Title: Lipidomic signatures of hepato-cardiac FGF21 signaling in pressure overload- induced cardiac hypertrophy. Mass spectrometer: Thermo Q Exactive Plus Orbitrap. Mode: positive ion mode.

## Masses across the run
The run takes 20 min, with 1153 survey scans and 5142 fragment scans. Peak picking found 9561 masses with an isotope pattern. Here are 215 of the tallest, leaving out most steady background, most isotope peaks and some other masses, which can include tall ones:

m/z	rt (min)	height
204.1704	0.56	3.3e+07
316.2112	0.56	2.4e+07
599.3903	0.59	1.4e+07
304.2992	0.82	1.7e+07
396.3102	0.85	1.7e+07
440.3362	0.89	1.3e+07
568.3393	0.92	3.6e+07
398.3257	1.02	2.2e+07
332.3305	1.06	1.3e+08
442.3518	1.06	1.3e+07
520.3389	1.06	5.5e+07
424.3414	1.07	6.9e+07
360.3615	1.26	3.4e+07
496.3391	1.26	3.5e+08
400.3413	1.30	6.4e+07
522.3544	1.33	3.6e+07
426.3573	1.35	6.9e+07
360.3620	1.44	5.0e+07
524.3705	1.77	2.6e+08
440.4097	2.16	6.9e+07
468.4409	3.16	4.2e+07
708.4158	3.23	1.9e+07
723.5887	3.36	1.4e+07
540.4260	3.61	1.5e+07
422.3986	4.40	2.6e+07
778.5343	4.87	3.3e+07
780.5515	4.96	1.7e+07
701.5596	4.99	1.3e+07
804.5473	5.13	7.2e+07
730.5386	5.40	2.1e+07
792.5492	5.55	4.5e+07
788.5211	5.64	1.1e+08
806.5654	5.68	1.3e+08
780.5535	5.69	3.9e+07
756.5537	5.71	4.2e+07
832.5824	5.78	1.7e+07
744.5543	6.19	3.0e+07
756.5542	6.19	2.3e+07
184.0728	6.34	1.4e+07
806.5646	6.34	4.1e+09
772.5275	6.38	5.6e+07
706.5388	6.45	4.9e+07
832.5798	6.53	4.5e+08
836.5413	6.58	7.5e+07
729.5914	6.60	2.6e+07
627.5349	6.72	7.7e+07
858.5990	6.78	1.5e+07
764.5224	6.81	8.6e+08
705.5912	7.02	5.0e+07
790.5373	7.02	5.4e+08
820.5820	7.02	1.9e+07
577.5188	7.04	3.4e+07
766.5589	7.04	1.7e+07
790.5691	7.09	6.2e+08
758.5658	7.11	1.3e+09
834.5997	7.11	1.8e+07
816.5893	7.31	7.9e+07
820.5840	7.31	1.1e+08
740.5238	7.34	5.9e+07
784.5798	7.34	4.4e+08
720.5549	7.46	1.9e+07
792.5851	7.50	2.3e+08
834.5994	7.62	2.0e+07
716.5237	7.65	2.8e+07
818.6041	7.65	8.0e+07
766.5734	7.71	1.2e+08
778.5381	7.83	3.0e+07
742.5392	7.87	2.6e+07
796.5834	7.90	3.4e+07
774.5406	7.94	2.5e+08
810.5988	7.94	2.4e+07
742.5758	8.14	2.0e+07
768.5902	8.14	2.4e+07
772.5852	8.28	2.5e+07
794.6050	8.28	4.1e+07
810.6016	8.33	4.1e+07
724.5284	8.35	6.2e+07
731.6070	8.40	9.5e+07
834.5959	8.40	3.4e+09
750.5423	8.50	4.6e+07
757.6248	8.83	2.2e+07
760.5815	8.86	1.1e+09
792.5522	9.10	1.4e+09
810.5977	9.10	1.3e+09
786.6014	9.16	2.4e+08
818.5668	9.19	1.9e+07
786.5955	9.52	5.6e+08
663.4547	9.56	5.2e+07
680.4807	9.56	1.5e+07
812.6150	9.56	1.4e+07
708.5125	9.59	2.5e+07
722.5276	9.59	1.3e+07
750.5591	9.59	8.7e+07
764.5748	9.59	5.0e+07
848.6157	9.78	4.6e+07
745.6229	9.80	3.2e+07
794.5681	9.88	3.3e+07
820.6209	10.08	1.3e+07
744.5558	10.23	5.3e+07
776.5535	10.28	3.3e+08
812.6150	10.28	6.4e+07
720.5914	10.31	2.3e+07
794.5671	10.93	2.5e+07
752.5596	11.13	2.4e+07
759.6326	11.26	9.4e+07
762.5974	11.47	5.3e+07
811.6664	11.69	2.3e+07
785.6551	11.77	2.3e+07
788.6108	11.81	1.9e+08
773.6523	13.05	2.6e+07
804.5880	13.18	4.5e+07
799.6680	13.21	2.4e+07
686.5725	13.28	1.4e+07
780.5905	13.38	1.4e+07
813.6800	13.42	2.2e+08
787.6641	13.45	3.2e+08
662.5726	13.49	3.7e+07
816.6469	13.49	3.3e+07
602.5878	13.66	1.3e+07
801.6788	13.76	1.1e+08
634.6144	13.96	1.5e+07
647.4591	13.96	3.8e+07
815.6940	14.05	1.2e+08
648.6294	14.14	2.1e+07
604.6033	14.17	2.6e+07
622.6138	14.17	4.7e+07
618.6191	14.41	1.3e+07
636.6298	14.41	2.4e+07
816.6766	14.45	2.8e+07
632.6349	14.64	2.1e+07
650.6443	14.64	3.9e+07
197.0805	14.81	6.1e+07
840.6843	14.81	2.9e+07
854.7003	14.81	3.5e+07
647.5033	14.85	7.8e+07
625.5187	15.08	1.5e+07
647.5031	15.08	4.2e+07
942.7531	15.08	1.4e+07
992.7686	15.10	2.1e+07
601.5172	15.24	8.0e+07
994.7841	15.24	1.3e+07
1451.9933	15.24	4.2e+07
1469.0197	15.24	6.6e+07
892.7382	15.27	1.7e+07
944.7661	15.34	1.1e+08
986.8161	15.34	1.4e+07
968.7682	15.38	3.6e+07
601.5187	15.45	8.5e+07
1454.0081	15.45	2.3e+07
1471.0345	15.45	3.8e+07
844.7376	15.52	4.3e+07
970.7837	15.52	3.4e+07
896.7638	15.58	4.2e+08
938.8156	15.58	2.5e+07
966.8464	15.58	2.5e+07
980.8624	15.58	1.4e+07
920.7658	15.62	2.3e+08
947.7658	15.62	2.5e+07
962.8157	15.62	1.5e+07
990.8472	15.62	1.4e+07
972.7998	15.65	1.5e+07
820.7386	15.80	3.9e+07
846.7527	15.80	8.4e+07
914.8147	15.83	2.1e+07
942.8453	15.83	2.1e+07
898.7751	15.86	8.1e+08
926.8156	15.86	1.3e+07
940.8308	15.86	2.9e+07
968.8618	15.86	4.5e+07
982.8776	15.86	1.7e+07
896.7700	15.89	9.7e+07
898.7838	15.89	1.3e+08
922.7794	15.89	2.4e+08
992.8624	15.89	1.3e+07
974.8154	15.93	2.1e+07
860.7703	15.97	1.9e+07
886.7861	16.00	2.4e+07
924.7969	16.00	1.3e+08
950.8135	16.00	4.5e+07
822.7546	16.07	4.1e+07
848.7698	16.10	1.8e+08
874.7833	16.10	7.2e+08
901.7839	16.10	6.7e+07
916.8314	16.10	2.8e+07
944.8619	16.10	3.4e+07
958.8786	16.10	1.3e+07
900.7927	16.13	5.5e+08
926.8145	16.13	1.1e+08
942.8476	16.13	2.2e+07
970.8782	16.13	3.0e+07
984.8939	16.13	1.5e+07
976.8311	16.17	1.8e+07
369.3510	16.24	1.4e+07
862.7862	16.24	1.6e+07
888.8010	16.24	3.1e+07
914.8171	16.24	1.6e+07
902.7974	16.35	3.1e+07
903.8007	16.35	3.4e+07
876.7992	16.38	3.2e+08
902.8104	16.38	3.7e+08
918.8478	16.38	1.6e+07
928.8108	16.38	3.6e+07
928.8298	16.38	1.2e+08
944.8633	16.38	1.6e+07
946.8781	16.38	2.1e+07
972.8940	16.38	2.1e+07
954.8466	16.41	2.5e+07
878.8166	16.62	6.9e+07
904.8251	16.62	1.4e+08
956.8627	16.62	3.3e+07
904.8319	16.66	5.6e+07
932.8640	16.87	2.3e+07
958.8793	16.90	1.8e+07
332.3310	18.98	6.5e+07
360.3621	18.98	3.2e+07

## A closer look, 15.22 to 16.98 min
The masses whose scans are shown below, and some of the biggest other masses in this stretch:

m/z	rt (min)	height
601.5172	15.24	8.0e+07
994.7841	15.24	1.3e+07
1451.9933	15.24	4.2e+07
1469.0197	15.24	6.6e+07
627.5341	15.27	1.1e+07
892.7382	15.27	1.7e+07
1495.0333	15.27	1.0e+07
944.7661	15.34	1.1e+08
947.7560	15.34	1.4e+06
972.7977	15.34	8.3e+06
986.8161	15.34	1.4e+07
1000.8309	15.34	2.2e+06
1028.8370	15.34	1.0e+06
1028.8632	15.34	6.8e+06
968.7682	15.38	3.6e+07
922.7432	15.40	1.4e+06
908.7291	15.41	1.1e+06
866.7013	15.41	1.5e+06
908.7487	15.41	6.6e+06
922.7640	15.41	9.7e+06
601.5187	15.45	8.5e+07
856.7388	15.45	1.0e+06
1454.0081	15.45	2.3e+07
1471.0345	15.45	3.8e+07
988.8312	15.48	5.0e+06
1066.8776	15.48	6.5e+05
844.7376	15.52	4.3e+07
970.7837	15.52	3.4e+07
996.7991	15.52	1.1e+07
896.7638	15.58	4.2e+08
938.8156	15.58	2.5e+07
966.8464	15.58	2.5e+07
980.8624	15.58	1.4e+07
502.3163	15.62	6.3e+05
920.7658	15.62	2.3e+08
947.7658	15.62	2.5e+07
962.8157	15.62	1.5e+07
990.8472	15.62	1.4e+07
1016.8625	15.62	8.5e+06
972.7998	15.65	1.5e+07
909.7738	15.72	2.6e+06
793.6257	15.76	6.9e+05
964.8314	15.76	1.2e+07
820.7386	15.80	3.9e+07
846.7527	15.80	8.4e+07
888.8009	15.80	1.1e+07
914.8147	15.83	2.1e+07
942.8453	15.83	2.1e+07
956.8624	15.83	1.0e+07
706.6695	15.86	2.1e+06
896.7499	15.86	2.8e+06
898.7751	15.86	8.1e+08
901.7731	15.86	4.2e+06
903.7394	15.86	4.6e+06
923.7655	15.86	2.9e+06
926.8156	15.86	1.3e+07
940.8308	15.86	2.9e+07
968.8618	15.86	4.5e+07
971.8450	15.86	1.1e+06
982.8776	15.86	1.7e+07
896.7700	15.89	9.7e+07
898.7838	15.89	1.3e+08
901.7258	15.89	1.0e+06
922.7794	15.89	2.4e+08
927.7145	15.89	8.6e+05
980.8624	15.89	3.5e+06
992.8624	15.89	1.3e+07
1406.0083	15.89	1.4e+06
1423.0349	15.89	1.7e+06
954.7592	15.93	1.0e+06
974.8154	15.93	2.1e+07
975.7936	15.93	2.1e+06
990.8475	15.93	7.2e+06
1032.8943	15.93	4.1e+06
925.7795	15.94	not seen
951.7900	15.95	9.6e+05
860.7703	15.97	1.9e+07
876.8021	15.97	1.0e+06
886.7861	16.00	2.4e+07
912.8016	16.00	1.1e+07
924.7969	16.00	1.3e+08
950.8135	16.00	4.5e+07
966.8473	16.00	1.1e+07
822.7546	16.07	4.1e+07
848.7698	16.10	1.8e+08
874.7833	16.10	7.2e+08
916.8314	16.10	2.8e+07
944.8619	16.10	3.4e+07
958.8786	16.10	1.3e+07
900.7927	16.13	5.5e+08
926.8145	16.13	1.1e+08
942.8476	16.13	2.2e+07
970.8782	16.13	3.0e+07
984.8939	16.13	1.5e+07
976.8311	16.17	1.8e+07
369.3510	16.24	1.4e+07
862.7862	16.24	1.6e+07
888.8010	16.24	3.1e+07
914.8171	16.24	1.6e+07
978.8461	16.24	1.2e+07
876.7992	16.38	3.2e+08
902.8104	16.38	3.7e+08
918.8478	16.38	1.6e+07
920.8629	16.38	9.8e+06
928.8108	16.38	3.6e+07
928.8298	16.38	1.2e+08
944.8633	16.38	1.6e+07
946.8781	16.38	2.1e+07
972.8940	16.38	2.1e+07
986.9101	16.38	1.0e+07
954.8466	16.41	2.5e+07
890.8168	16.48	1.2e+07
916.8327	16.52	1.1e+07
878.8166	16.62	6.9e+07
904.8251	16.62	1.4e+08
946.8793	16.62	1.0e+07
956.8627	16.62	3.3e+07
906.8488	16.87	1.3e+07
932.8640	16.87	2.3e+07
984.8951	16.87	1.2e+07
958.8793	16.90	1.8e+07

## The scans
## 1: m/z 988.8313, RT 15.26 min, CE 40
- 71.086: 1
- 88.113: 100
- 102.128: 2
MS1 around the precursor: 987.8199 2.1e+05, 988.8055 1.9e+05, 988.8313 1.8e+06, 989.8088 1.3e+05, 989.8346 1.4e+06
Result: Best ion formula, uncertain: C64H110NO6+.
Assigned peaks: 88.113 C5H14N+

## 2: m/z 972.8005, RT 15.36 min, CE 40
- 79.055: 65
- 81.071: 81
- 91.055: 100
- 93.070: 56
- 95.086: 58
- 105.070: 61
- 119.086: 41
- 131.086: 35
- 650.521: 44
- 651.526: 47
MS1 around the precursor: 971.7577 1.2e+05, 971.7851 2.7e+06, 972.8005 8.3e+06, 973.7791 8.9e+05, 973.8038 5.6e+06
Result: Best ion formula, uncertain: C63H106NO6+.
Assigned peaks: 651.526 C42H69NO4+•; 131.086 C10H11+; 119.086 C9H11+; 105.070 C8H9+; 95.086 C7H11+; 93.070 C7H9+; 91.055 C7H7+; 81.071 C6H9+; 79.055 C6H7+

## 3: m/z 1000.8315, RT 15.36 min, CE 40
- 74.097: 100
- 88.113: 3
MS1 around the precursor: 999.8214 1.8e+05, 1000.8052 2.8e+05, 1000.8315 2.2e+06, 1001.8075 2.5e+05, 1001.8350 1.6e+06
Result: Best ion formula, uncertain: C65H110NO6+. This scan alone may not settle the call.

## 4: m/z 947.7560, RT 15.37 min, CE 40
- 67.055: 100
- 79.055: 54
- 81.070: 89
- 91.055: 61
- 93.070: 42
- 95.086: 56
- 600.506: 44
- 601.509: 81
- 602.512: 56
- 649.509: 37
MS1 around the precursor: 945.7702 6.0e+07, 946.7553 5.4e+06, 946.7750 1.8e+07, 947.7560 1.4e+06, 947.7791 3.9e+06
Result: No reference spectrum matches. No formula scored well. Fragments with one fitting formula: 95.086 C7H11+, 93.070 C7H9+, 91.055 C7H7+, 81.070 C6H9+, 79.055 C6H7+, 67.055 C5H7+. Commonly read as 91.055 (benzyl or tropylium), though other structures fit. The spectrum may be mixed.

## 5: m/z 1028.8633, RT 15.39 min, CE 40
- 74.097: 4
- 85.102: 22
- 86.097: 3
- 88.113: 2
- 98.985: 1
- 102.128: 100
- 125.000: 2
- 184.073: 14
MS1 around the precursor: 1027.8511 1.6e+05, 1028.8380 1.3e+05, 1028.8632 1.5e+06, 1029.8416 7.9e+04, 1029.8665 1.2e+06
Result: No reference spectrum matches. No formula scored well. Fragments with one fitting formula: 102.128 C6H16N+, 85.102 C6H13+.

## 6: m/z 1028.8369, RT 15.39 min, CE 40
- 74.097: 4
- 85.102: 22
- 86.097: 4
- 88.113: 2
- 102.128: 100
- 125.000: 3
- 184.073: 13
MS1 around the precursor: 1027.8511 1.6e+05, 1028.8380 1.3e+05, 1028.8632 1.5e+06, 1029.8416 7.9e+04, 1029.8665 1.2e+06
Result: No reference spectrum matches. No formula scored well. Fragments with one fitting formula: 102.128 C6H16N+, 85.102 C6H13+. The spectrum may be mixed.

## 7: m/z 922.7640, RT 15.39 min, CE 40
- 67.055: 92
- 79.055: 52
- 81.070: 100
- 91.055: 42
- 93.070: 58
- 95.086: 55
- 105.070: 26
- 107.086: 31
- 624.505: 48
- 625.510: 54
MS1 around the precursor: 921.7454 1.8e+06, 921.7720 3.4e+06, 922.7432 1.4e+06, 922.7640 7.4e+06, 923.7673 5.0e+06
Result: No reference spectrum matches. No formula scored well. Fragments with one fitting formula: 107.086 C8H11+, 105.070 C8H9+, 95.086 C7H11+, 93.070 C7H9+, 91.055 C7H7+, 81.070 C6H9+, 79.055 C6H7+, 67.055 C5H7+. Commonly read as 91.055 (benzyl or tropylium), though other structures fit.

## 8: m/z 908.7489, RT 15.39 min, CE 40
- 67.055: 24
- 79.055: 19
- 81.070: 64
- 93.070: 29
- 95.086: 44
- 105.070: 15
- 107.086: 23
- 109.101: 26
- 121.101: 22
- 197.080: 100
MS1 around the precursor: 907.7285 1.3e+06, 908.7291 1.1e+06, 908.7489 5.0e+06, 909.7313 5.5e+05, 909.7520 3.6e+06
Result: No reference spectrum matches. No formula scored well. Fragments with one fitting formula: 121.101 C9H13+, 109.101 C8H13+, 107.086 C8H11+, 105.070 C8H9+, 95.086 C7H11+, 93.070 C7H9+, 81.070 C6H9+, 79.055 C6H7+, 67.055 C5H7+.

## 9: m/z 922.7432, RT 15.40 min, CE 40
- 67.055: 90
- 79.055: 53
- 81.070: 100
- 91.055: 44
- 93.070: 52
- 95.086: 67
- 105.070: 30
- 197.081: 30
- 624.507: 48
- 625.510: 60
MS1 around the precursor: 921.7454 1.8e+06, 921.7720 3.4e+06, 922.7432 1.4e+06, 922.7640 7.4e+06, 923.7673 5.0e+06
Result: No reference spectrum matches. No formula scored well. Fragments with one fitting formula: 105.070 C8H9+, 95.086 C7H11+, 93.070 C7H9+, 91.055 C7H7+, 81.070 C6H9+, 79.055 C6H7+, 67.055 C5H7+. Commonly read as 91.055 (benzyl or tropylium), though other structures fit. The spectrum may be mixed.

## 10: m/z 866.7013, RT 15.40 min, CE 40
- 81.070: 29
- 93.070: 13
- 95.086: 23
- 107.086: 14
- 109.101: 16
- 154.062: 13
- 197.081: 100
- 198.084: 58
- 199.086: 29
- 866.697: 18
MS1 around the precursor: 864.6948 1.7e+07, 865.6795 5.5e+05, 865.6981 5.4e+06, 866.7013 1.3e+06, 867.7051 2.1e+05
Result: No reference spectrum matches. No formula scored well. Fragments with one fitting formula: 109.101 C8H13+, 107.086 C8H11+, 95.086 C7H11+, 93.070 C7H9+, 81.070 C6H9+.

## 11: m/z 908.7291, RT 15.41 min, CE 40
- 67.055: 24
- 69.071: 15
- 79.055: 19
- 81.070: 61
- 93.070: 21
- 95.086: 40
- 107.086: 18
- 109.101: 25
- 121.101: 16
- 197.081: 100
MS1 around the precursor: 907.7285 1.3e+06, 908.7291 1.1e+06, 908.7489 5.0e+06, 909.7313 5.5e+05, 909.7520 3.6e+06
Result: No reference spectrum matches. No formula scored well. Fragments with one fitting formula: 121.101 C9H13+, 109.101 C8H13+, 107.086 C8H11+, 95.086 C7H11+, 93.070 C7H9+, 81.070 C6H9+, 79.055 C6H7+, 69.071 C5H9+, 67.055 C5H7+. The spectrum may be mixed.

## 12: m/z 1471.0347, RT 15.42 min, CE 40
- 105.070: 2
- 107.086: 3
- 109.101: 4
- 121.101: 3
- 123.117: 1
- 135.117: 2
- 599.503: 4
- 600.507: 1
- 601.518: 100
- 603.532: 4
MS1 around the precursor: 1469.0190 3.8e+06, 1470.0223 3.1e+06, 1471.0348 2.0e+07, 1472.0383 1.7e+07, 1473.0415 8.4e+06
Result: Ion formula C81H150NO17P2+; adduct and structure open. Some main peaks are unassigned, so the spectrum may be mixed.

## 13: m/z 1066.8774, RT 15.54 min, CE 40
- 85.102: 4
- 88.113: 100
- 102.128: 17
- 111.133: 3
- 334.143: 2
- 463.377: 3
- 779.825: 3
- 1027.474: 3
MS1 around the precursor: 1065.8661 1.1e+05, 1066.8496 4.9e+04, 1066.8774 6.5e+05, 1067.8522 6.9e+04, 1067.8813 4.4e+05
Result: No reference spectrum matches. No formula scored well. Fragments with one fitting formula: 102.128 C6H16N+, 88.113 C5H14N+.

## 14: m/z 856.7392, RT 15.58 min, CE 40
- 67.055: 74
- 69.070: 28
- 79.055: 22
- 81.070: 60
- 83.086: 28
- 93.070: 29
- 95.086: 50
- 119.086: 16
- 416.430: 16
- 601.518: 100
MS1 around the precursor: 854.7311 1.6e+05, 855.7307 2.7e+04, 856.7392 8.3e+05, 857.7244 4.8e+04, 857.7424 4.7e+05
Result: Likely formula C54H94O6 ([M+NH4]+, ion C54H98NO6+). Likely class: Glycerolipids.
Assigned peaks: 601.518 C39H69O4+; 119.086 C9H11+; 95.086 C7H11+; 93.070 C7H9+; 83.086 C6H11+; 81.070 C6H9+; 79.055 C6H7+; 69.070 C5H9+; 67.055 C5H7+

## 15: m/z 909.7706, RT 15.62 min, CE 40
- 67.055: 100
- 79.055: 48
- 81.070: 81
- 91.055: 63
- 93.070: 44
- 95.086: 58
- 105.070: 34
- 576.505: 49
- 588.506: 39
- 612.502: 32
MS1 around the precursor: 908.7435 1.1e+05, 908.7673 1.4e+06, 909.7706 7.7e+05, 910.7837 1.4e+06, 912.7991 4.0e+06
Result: Ion formula C58H102NO6+; adduct and structure open. What was isolated is the M+1 isotope of that ion.

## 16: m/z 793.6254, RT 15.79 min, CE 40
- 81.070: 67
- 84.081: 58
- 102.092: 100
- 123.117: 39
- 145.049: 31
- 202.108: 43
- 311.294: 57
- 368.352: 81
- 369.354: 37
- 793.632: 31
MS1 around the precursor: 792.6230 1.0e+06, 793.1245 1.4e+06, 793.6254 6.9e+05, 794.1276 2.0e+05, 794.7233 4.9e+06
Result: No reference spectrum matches. No formula scored well. Fragments with one fitting formula: 123.117 C9H15+, 84.081 C5H10N+, 81.070 C6H9+. Commonly read as 84.081 (lysine or pipecolate immonium), though other structures fit.

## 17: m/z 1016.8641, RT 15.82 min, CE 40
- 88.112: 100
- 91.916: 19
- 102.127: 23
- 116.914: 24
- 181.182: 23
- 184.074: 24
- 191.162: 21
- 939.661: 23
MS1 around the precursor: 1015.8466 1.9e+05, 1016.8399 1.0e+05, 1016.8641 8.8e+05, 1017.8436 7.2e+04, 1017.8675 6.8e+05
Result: Best ion formula, uncertain: C66H114NO6+.
Assigned peaks: 102.127 C6H16N+; 88.112 C5H14N+

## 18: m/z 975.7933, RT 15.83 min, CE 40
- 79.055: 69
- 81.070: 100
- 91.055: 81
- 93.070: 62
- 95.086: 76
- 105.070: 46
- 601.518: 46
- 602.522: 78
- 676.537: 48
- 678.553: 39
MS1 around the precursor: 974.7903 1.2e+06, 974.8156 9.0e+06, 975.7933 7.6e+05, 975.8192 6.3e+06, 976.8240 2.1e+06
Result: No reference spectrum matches. No formula scored well. Fragments with one fitting formula: 105.070 C8H9+, 95.086 C7H11+, 93.070 C7H9+, 91.055 C7H7+, 81.070 C6H9+, 79.055 C6H7+. Commonly read as 91.055 (benzyl or tropylium), though other structures fit. The spectrum may be mixed.

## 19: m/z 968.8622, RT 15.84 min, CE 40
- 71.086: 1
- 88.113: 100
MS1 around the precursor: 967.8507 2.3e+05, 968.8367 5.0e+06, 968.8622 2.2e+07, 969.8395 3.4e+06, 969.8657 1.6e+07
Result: Best ion formula, uncertain: C62H114NO6+. Likely class: Glycerolipids.

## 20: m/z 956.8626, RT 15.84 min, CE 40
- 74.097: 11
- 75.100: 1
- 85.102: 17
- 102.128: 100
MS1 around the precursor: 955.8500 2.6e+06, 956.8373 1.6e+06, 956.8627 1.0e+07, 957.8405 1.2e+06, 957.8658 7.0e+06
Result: Best ion formula, uncertain: C61H114NO6+.
Assigned peaks: 85.102 C6H13+

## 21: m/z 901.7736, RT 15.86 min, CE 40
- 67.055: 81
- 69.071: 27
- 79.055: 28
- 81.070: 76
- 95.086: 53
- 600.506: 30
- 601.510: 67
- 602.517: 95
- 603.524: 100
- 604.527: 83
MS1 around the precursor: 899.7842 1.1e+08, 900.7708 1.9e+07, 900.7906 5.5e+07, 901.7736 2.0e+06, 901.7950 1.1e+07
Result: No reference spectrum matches. No formula scored well. Fragments with one fitting formula: 95.086 C7H11+, 81.070 C6H9+, 79.055 C6H7+, 69.071 C5H9+, 67.055 C5H7+. The spectrum may be mixed.

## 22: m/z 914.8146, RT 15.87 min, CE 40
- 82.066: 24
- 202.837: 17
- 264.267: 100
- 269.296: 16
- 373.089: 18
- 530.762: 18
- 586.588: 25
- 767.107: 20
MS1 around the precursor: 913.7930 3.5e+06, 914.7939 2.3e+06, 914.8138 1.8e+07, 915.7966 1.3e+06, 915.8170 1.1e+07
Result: Best ion formula, uncertain: C58H108NO6+. This scan alone may not settle the call.

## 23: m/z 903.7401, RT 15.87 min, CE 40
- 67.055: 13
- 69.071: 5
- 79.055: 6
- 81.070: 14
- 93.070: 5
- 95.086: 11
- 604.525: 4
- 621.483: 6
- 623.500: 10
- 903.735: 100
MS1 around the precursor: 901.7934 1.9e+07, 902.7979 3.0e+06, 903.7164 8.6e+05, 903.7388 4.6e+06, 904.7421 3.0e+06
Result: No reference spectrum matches. No formula scored well. Fragments with one fitting formula: 95.086 C7H11+, 93.070 C7H9+, 81.070 C6H9+, 79.055 C6H7+, 69.071 C5H9+, 67.055 C5H7+.

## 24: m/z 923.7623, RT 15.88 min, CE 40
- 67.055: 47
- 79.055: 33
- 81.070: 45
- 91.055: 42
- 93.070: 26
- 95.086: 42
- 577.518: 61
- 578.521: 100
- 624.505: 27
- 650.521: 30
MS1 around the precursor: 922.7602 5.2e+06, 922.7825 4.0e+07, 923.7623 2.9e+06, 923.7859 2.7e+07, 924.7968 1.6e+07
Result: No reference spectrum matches. No formula scored well. Fragments with one fitting formula: 95.086 C7H11+, 93.070 C7H9+, 91.055 C7H7+, 81.070 C6H9+, 79.055 C6H7+, 67.055 C5H7+. Commonly read as 91.055 (benzyl or tropylium), though other structures fit. The spectrum may be mixed.

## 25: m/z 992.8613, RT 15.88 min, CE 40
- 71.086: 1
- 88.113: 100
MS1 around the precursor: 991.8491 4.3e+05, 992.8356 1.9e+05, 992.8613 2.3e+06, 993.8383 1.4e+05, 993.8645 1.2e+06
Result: Best ion formula, uncertain: C64H114NO6+.

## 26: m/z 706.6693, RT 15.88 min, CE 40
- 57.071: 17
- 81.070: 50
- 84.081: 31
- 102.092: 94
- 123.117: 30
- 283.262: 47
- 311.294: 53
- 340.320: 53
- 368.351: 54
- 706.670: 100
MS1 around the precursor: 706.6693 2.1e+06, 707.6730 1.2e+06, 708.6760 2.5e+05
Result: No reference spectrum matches. Candidate ion formulas, none certain: C45H88NO4+, score 0.86. Under C45H88NO4+: fragments: 368.351 C23H46NO2+, 340.320 C21H42NO2+, 311.294 C20H39O2+, 283.262 C18H35O2+, 123.117 C9H15+, 81.070 C6H9+, 57.071 C4H9+.

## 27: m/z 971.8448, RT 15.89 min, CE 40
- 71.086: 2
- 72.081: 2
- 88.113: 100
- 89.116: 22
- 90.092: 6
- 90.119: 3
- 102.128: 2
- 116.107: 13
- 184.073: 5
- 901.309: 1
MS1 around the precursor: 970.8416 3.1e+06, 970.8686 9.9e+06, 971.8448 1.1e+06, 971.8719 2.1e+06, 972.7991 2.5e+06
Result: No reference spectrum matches. No formula scored well. Fragments with one fitting formula: 90.092 C4H12NO+, 88.113 C5H14N+. The spectrum may be mixed.

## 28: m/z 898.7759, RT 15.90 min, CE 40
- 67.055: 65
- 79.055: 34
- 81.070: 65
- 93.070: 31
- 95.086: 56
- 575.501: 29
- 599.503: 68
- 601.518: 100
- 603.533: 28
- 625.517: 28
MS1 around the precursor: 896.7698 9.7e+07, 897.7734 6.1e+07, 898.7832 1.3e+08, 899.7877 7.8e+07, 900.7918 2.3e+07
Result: Best ion formula, uncertain: C57H102NO6+.

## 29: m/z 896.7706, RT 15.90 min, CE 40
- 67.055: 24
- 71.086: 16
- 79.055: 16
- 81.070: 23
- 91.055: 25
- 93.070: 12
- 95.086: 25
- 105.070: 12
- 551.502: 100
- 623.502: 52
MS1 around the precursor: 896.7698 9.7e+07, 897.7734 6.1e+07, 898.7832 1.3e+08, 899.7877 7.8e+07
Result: [M+NH4]+ of TG 54:6, C57H98O6 (rule-based lipid annotation). Only the total of carbons and double bonds is known.
Assigned peaks: 623.502 C41H67O4+; 551.502 C35H67O4+; 105.070 C8H9+; 95.086 C7H11+; 93.070 C7H9+; 91.055 C7H7+; 81.070 C6H9+; 79.055 C6H7+; 71.086 C5H11+; 67.055 C5H7+

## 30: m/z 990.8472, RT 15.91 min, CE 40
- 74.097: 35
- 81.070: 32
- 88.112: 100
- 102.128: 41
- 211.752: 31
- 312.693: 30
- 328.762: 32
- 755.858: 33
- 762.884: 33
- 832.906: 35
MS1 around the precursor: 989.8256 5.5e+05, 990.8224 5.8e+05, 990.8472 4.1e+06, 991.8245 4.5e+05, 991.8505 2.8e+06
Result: Best ion formula, uncertain: C62H113NNaO6+. Another ion of the same compound would help confirm this.
Assigned peaks: 102.128 C6H16N+; 88.112 C5H14N+; 81.070 C6H9+; 74.097 C4H12N+

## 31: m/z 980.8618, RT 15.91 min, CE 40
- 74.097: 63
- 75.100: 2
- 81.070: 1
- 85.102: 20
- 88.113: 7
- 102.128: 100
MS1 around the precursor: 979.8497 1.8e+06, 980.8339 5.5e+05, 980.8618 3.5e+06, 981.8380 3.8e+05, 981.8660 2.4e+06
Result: Ion formula C63H114NO6+; adduct and structure open. This scan alone may not settle the call.
Assigned peaks: 85.102 C6H13+

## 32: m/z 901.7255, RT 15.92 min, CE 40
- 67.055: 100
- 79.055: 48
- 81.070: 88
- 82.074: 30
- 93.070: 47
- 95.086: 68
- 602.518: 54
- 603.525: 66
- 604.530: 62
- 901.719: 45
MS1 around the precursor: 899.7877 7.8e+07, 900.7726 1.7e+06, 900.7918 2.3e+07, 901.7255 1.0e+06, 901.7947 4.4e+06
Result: Elutes with scan 29, and the two masses fit one molecule, C57H98O6, as [M+NH4]+ there and [M+Na]+ here. The ion is then C57H98NaO6+.
Assigned peaks: 901.719 precursor; 95.086 C7H11+; 93.070 C7H9+; 81.070 C6H9+; 79.055 C6H7+; 67.055 C5H7+

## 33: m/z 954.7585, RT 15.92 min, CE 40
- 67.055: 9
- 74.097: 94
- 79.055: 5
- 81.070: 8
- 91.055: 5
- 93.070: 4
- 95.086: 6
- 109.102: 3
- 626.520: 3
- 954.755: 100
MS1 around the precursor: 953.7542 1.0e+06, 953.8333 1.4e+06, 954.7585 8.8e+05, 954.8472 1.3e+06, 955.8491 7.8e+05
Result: Ion formula C61H102NaO6+; adduct and structure open. What was isolated is the M+1 isotope of that ion. The spectrum may be mixed.

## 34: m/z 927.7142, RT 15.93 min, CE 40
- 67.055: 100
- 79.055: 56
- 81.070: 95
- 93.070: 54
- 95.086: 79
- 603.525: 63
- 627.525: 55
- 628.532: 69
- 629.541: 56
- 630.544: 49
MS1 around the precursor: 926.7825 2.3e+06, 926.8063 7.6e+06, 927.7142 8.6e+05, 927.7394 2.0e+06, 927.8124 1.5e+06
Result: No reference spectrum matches. No formula scored well. Fragments with one fitting formula: 95.086 C7H11+, 93.070 C7H9+, 81.070 C6H9+, 79.055 C6H7+, 67.055 C5H7+. The spectrum may be mixed.

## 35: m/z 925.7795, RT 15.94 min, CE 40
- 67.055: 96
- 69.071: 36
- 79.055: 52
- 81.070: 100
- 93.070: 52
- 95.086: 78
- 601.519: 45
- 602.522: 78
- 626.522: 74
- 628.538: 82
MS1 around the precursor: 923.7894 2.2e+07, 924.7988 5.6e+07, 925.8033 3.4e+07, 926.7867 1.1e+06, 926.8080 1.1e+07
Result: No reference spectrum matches. No formula scored well. Fragments with one fitting formula: 95.086 C7H11+, 93.070 C7H9+, 81.070 C6H9+, 79.055 C6H7+, 69.071 C5H9+, 67.055 C5H7+.

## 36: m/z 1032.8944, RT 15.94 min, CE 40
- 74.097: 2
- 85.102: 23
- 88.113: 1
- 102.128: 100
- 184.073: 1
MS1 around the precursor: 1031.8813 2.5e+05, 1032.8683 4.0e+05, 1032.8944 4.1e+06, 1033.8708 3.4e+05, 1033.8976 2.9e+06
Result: Best ion formula, uncertain: C67H118NO6+. Likely class: Glycerolipids.
Assigned peaks: 85.102 C6H13+

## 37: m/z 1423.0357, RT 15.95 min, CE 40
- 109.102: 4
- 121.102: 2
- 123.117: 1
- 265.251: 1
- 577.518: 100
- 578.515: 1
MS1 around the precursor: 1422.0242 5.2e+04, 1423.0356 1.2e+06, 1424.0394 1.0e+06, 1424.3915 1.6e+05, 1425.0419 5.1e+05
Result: Ion formula C77H150NO17P2+; adduct and structure open. Some main peaks are unassigned, so the spectrum may be mixed.

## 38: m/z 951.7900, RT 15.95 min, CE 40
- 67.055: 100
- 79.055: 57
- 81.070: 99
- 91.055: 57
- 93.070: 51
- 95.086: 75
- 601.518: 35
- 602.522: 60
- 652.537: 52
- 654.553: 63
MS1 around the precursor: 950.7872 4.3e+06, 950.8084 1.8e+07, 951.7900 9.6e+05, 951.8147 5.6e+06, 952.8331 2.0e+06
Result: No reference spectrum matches. No formula scored well. Fragments with one fitting formula: 95.086 C7H11+, 93.070 C7H9+, 91.055 C7H7+, 81.070 C6H9+, 79.055 C6H7+, 67.055 C5H7+. Commonly read as 91.055 (benzyl or tropylium), though other structures fit. The spectrum may be mixed.

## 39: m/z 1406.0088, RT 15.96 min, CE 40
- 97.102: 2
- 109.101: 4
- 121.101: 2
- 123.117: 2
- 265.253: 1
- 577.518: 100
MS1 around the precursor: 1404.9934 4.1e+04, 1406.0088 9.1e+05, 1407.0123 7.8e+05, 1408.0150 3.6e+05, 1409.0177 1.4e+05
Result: Ion formula C77H147O17P2+; adduct and structure open. Another ion of the same compound would help confirm this. Some main peaks are unassigned, so the spectrum may be mixed.

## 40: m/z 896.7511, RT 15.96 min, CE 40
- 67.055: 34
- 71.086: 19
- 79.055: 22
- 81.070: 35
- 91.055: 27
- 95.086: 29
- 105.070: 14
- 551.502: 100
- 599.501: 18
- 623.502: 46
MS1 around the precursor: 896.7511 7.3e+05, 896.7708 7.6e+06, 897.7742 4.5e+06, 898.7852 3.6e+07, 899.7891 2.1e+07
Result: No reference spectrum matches. No formula scored well. Fragments with one fitting formula: 105.070 C8H9+, 95.086 C7H11+, 91.055 C7H7+, 81.070 C6H9+, 79.055 C6H7+, 71.086 C5H11+, 67.055 C5H7+. Commonly read as 91.055 (benzyl or tropylium), though other structures fit. The spectrum may be mixed.

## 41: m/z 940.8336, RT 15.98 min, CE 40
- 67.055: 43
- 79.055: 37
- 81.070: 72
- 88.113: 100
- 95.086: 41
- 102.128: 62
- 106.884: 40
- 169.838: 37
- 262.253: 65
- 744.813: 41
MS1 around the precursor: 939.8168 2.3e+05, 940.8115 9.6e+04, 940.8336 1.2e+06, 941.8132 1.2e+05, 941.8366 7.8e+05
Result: Best ion formula, uncertain: C60H110NO6+. Likely class: Glycerolipids.
Assigned peaks: 262.253 C18H32N+; 95.086 C7H11+; 81.070 C6H9+; 79.055 C6H7+; 67.055 C5H7+

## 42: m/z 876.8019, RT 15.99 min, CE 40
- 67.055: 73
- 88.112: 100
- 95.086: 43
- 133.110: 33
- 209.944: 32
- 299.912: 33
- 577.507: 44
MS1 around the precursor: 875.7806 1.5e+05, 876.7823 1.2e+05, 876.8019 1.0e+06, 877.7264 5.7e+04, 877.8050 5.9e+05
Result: Best ion formula, uncertain: C55H106NO6+.
Assigned peaks: 577.507 C36H67NO4+•; 95.086 C7H11+; 88.112 C5H14N+; 67.055 C5H7+

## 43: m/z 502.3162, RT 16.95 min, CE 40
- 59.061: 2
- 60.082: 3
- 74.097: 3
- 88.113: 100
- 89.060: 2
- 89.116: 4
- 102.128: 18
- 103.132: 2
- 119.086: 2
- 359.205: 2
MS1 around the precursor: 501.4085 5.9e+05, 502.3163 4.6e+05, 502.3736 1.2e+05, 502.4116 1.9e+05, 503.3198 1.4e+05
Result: Best ion formula, uncertain: C29H44NO6+. This spectrum alone may not be enough to confirm it. The spectrum may be mixed.

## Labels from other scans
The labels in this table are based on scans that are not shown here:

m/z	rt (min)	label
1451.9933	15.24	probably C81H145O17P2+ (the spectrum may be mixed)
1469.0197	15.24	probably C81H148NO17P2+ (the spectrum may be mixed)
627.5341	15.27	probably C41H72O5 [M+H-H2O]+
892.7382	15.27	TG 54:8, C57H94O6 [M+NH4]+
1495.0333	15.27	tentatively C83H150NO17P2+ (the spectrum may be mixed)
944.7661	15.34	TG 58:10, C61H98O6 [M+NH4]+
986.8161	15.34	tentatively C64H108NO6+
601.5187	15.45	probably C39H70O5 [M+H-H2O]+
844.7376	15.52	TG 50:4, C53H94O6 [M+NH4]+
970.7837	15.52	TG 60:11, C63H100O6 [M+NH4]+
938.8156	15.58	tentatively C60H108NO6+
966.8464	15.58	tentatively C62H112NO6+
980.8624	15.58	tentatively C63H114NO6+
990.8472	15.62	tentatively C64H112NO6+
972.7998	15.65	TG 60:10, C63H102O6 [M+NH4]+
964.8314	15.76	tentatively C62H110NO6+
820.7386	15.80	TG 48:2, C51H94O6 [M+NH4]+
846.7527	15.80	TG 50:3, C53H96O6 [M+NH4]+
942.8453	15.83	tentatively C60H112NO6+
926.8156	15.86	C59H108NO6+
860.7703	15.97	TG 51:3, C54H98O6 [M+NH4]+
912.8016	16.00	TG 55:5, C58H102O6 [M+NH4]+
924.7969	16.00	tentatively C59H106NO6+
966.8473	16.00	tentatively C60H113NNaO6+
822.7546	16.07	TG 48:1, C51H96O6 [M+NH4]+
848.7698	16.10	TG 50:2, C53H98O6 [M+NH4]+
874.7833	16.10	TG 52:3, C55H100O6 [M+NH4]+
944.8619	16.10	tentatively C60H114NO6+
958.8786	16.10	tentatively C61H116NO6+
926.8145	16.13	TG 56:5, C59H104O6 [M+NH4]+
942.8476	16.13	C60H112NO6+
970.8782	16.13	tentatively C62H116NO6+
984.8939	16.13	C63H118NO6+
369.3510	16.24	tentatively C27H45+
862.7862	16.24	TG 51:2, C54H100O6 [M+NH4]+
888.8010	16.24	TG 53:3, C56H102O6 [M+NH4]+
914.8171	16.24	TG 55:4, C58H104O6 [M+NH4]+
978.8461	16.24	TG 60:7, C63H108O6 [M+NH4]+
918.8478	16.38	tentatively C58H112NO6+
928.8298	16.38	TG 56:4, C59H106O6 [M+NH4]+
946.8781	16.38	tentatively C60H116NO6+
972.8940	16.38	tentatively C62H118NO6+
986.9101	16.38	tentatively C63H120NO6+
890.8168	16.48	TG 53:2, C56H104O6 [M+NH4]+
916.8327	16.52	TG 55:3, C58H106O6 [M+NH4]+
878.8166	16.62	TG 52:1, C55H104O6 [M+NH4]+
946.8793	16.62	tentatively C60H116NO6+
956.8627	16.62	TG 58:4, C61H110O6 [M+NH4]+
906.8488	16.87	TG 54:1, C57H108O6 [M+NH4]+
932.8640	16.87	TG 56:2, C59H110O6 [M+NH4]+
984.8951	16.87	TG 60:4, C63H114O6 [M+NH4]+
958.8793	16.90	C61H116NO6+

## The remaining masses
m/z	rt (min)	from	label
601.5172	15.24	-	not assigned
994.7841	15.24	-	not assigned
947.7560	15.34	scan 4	not assigned
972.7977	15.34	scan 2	tentatively C63H106NO6+
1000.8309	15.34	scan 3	tentatively C65H110NO6+
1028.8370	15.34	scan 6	not assigned
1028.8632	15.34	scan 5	not assigned
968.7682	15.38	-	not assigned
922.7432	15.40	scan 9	not assigned
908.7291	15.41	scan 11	not assigned
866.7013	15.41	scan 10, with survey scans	probably an isotope peak of 863.6912
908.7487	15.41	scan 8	not assigned
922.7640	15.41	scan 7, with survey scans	probably an isotope peak of 920.7686
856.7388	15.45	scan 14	probably C54H94O6 [M+NH4]+
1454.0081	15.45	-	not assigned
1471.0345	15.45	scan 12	probably C81H150NO17P2+ (the spectrum may be mixed)
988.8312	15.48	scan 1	tentatively C64H110NO6+
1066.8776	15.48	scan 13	not assigned
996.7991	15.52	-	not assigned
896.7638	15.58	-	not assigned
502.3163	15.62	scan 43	tentatively C29H44NO6+ (the spectrum may be mixed)
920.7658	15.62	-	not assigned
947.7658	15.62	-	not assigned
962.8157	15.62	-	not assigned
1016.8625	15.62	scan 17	tentatively C66H114NO6+
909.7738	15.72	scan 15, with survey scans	probably an isotope peak of 908.7703
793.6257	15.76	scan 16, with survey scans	probably an isotope peak of 792.6227
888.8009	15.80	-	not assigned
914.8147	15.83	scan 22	tentatively C58H108NO6+
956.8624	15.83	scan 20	tentatively C61H114NO6+
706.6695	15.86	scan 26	not assigned
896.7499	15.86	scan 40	not assigned
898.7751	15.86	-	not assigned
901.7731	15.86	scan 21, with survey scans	probably an isotope peak of 898.7751
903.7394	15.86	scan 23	not assigned
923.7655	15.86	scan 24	not assigned
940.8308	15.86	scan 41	tentatively C60H110NO6+
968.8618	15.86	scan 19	tentatively C62H114NO6+
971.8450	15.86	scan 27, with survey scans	probably an isotope peak of 968.8364
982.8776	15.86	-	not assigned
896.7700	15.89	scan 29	TG 54:6, C57H98O6 [M+NH4]+
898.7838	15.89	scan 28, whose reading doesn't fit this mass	not assigned
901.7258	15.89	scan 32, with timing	probably [M+Na]+ of the molecule that gives 896.7700 (TG 54:6)
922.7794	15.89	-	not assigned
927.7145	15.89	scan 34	not assigned
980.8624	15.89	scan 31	probably C63H114NO6+
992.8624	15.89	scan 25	tentatively C64H114NO6+
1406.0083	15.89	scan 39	probably C77H147O17P2+ (the spectrum may be mixed)
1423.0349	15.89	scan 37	probably C77H150NO17P2+ (the spectrum may be mixed)
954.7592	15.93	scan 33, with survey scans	probably an isotope peak of 953.7551
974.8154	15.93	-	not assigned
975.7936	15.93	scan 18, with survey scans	probably an isotope peak of 974.7908
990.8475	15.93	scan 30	tentatively C62H113NNaO6+
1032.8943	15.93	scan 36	tentatively C67H118NO6+
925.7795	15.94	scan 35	not assigned
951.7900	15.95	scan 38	not assigned
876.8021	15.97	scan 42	tentatively C55H106NO6+
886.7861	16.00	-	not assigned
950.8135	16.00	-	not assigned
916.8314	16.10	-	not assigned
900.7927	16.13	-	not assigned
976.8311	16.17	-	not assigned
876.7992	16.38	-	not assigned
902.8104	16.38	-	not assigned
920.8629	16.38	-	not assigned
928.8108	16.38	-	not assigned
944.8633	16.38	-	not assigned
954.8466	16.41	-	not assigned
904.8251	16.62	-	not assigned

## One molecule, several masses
- At 15.89 min, 2 masses probably come from one molecule, TG 54:6 (C57H98O6): 896.7700 [M+NH4]+ and 901.7258 [M+Na]+.